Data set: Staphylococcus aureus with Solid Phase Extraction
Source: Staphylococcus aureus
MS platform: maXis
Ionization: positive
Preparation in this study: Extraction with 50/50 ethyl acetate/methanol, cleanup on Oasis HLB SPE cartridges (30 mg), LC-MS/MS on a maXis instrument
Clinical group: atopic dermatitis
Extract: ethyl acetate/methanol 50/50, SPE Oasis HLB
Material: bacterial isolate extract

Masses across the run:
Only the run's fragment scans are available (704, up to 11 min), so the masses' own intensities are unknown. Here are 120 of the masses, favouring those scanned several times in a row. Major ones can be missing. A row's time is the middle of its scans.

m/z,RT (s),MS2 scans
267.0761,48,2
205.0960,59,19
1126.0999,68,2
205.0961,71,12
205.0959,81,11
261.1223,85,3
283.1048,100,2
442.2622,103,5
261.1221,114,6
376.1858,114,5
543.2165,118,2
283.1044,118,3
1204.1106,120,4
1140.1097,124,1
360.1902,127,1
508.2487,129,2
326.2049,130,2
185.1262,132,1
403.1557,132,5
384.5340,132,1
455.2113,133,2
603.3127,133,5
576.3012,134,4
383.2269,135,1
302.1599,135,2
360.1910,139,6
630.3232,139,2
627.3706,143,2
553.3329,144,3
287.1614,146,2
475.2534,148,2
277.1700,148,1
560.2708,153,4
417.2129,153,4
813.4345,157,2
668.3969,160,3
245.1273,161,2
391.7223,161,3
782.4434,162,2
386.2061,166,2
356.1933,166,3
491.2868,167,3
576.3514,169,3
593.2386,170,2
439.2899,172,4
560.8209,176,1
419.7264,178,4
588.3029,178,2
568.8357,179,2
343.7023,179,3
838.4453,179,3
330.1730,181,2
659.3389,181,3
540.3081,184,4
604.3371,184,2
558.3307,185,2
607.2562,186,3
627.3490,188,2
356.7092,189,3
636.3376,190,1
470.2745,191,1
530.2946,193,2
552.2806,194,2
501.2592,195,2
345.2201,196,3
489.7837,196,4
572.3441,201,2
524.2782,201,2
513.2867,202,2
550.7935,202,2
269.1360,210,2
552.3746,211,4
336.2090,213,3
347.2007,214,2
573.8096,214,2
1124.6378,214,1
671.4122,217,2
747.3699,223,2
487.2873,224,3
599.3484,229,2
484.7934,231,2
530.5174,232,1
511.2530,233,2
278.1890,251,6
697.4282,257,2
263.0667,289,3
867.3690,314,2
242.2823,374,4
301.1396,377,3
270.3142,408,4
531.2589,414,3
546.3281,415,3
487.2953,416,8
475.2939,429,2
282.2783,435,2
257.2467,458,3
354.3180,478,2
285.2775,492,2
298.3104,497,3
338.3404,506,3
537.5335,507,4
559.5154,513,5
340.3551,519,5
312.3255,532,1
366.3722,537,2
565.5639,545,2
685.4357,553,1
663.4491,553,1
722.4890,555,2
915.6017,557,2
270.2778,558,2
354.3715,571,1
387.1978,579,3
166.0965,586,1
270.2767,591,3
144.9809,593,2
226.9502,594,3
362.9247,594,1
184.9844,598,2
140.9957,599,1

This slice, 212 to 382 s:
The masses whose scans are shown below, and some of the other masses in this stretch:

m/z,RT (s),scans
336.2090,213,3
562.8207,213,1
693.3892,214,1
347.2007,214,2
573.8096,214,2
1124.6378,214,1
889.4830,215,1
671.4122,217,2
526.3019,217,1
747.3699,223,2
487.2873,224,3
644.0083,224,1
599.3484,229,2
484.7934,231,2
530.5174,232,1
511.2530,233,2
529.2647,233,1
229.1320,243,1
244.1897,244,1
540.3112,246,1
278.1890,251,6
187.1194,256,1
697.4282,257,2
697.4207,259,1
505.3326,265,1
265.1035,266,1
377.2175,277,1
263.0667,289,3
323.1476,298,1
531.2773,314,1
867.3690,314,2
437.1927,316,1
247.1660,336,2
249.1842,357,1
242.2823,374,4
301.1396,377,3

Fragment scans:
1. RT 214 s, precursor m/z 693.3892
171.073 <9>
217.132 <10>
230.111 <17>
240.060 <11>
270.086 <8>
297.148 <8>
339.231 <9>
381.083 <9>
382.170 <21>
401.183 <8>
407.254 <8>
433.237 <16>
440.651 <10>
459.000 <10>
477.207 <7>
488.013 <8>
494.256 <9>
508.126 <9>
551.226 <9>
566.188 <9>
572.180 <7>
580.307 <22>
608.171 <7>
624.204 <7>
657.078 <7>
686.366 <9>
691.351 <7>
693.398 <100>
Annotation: Ion C35H54N6NaO7+, likely [M+Na]+ of C35H54N6O7; structure open. (p = 0.88). Likely class: Polypeptides. Another ion of the same compound would help confirm this.
Fragment ions:
- m/z 551.226 C25H32N6NaO7+
- m/z 693.398 C35H54N6NaO7+ (precursor)

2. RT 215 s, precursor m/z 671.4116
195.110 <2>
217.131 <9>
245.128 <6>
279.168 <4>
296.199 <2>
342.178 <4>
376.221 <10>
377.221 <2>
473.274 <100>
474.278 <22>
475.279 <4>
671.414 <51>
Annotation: Elutes with scan 1, and the two masses fit one molecule, C35H54N6O7, as [M+Na]+ there and [M+H]+ here. Tentatively CC(C)CC(NC(=O)C(Cc1ccccc1)NC(=O)C1CCCN1C(=O)C1CCCN1C(=O)C(NC(=O)C(N)C(C)C)C(C)C)C(=O)O or a related isomer (C35H54N6O7, [M+H]+). (p = 0.58). Likely class: Polypeptides.
Fragment ions:
- m/z 245.128 C14H17N2O2+
- m/z 671.414 C35H55N6O7+ (precursor)

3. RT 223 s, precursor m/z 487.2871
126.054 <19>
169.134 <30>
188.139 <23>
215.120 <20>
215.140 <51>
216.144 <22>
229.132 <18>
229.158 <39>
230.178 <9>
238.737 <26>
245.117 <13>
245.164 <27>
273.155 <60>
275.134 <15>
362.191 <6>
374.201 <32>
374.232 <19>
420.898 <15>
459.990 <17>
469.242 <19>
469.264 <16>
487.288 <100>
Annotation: Best ion formula, uncertain: C26H39N4O5+. This scan alone may not settle the call. (p = 0.73).
Fragment ions:
- m/z 126.054 C6H8NO2+
- m/z 169.134 C9H17N2O+
- m/z 188.139 C8H18N3O2+
- m/z 229.132 C14H17N2O+
- m/z 229.158 C16H21O+
- m/z 245.117 C15H17O3+
- m/z 245.164 C15H21N2O+
- m/z 273.155 C11H21N4O4+
- m/z 275.134 C10H19N4O5+
- m/z 362.191 C20H28NO5+
- m/z 374.232 C22H32NO4+
- m/z 487.288 C26H39N4O5+ (precursor)

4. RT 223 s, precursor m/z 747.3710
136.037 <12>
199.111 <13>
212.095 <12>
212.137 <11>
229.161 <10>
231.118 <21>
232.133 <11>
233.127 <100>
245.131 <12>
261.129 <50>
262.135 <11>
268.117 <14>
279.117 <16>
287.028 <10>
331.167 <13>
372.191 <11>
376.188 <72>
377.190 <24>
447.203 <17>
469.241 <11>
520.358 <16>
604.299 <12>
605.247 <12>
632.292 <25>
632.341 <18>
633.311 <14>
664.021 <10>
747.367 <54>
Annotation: Ion C39H51N6O9+, likely [M+H]+ of C39H50N6O9; structure open. (p = 0.89). Likely class: Polypeptides. This scan alone may not settle the call.
Candidates for C39H50N6O9 [M+H]+, with the chance of each:
- CC(C)CC(NC(=O)C(Cc1ccccc1)NC(=O)C1CCC(=O)N1)C(=O)N1CCCC1C(=O)NC(Cc1ccc(O)cc1)C(=O)N1CCCC1C(=O)O (in silico) (0.14)
- other (0.86)
Fragment ions:
- m/z 199.111 C14H15O+
- m/z 232.133 C14H18NO2+
- m/z 233.127 C13H17N2O2+
- m/z 245.131 C19H17+
- m/z 632.292 C35H42N3O8+
- m/z 632.341 C35H46N5O6+
- m/z 747.367 C39H51N6O9+ (precursor)

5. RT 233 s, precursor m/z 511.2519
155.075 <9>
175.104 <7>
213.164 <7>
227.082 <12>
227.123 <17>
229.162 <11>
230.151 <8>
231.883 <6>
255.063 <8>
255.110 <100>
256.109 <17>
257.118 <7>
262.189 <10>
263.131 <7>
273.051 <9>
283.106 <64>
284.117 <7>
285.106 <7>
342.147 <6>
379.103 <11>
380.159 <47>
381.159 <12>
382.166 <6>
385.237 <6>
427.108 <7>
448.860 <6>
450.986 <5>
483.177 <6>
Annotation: Ion C27H35N4O6+, likely [M+H]+ of C27H34N4O6; structure open. This scan alone may not settle the call. (p = 0.90).
Fragment ions:
- m/z 213.164 C16H21+
- m/z 227.123 C7H19N2O6+
- m/z 229.162 C10H21N4O2+
- m/z 257.118 C16H17O3+
- m/z 262.189 C15H24N3O+
- m/z 263.131 C16H15N4+
- m/z 283.106 C16H15N2O3+
- m/z 285.106 C12H17N2O6+
- m/z 342.147 C18H20N3O4+

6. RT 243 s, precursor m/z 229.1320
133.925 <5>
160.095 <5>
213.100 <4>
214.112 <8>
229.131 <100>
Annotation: Best ion formula, uncertain: C14H17N2O+. (p = 0.51).
Candidates for C14H16N2O [M+H]+, with the chance of each:
- 7-methoxy-1,2,3,4-tetrahydroacridin-9-amine, COc1ccc2nc3c(c(N)c2c1)CCCC3 (0.28)
- other (0.72)
Fragment ions:
- m/z 213.100 C13H13N2O+ loss of CH4
- m/z 229.131 C14H17N2O+ (precursor)

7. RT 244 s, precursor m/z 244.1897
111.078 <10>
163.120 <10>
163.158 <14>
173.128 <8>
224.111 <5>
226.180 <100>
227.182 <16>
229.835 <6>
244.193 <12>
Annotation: Likely N-Undecanoylglycine, CCCCCCCCCCC(=O)NCC(=O)O or a close isomer (C13H25NO3, [M+H]+). (p = 0.76).
Fragment ions:
- m/z 226.180 C13H24NO2+ loss of H2O
- m/z 244.193 C13H26NO3+ (precursor)

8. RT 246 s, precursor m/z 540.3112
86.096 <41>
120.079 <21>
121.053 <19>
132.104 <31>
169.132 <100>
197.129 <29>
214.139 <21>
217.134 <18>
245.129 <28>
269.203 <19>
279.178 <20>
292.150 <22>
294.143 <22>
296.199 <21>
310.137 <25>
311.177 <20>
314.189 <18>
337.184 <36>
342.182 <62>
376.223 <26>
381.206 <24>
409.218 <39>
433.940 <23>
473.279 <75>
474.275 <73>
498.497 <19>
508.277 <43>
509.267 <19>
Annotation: Losses from the precursor: CH5N to 509.267. Fragments with one fitting formula: 86.096 C5H12N+. Often a marker: 86.096 (leucine or isoleucine immonium); isomers are possible. Formula: undetermined. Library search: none.

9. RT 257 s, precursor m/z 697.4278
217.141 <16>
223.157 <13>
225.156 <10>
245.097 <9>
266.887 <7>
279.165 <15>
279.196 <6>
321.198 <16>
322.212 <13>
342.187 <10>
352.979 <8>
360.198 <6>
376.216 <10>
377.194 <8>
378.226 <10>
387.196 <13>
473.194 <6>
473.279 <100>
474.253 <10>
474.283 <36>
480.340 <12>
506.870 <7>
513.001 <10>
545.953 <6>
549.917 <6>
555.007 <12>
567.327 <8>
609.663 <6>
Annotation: Ion C37H57N6O7+, likely [M+H]+ of C37H56N6O7; structure open. (p = 0.87). Likely class: Polypeptides. This scan alone may not settle the call.
Fragment ions:
- m/z 279.165 C10H23N4O5+
- m/z 279.196 C17H27O3+

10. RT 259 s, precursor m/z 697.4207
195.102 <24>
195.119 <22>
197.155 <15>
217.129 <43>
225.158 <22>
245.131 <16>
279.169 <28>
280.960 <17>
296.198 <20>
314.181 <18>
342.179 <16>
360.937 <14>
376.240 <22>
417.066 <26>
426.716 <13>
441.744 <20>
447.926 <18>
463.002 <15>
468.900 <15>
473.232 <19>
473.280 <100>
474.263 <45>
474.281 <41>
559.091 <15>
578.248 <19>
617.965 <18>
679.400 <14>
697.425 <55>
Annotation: Ion C37H57N6O7+, likely [M+H]+ of C37H56N6O7; structure open. (p = 0.82). Likely class: Polypeptides. This scan alone may not settle the call.
Fragment ions:
- m/z 195.102 C11H15O3+
- m/z 197.155 C12H21O2+
- m/z 217.129 C8H17N4O3+
- m/z 225.158 C12H21N2O2+
- m/z 245.131 C19H17+
- m/z 279.169 C15H23N2O3+
- m/z 314.181 C13H24N5O4+
- m/z 473.232 C25H33N2O7+
- m/z 697.425 C37H57N6O7+ (precursor)

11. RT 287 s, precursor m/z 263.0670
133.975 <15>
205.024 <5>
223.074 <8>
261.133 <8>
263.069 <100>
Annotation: Ion formula C15H12NaO3+; adduct and structure open. Another ion of the same compound would help confirm this.

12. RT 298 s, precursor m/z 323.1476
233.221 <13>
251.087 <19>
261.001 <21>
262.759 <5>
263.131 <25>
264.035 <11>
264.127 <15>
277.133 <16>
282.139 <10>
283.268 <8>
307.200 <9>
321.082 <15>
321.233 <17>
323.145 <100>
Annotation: Best ion formula, uncertain: C15H24NaO6+. This scan alone may not settle the call. Much of the strong signal is not assigned to this ion.

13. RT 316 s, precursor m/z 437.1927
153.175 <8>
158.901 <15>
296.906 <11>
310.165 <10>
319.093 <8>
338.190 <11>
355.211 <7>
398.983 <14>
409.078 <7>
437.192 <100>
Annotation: Best ion formula, uncertain: C24H30NaO6+. Another ion of the same compound would help confirm this.

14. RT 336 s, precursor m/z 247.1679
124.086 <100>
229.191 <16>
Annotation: Best ion formula, uncertain: C12H19N6+. This scan alone may not settle the call. (p = 0.76).
Fragment ions:
- m/z 124.086 C6H10N3+

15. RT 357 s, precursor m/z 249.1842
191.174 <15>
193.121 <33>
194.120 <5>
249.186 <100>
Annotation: Ion C16H25O2+, likely [M+H]+ of C16H24O2; structure open. (p = 0.72).
Fragment ions:
- m/z 193.121 C12H17O2+ loss of C4H8
- m/z 249.186 C16H25O2+ (precursor)

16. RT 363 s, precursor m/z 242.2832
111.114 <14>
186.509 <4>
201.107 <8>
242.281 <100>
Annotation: Best ion formula, uncertain: C16H36N+. This scan alone may not settle the call.

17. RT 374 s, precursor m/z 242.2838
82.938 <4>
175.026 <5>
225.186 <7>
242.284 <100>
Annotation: Best ion formula, uncertain: C16H36N+.

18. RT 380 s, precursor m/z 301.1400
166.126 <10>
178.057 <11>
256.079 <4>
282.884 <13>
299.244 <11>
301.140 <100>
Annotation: Best ion formula, uncertain: C16H22NaO4+. This scan alone may not settle the call.

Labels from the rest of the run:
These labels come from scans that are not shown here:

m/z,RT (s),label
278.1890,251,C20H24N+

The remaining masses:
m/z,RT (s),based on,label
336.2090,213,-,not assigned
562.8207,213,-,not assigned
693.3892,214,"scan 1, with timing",probably [M+Na]+ of the molecule that gives 671.4122 (C35H54N6O7)
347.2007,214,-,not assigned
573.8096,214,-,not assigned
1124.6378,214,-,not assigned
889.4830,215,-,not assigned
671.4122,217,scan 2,"tentatively CC(C)CC(NC(=O)C(Cc1ccccc1)NC(=O)C1CCCN1C(=O)C1CCCN1C(=O)C(NC(=O)C(N)C(C)C)C(C)C)C(=O)O or an isomer, C35H54N6O7 [M+H]+"
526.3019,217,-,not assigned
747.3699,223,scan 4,probably C39H50N6O9 [M+H]+
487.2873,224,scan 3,tentatively C26H39N4O5+
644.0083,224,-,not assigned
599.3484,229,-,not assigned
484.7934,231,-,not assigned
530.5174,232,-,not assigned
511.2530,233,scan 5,probably C27H34N4O6 [M+H]+
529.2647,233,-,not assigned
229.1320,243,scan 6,tentatively C14H17N2O+
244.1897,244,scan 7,"likely N-Undecanoylglycine or an isomer, C13H25NO3 [M+H]+"
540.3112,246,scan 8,not assigned
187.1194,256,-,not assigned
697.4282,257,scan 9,probably C37H56N6O7 [M+H]+
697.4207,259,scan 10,probably C37H56N6O7 [M+H]+
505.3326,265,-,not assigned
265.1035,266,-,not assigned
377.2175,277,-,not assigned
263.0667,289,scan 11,probably C15H12NaO3+
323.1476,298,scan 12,tentatively C15H24NaO6+ (the spectrum may be mixed)
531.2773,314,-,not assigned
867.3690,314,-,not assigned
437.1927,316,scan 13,tentatively C24H30NaO6+
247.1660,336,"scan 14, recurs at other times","tentatively C12H19N6+ (perhaps background, or a peak's tail)"
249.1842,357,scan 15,probably C16H24O2 [M+H]+
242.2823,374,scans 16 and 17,tentatively C16H36N+
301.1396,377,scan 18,tentatively C16H22NaO4+

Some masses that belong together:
- At 217 s, 2 masses probably come from one molecule, tentatively CC(C)CC(NC(=O)C(Cc1ccccc1)NC(=O)C1CCCN1C(=O)C1CCCN1C(=O)C(NC(=O)C(N)C(C)C)C(C)C)C(=O)O or an isomer (C35H54N6O7): 671.4122 [M+H]+ and 693.3892 [M+Na]+.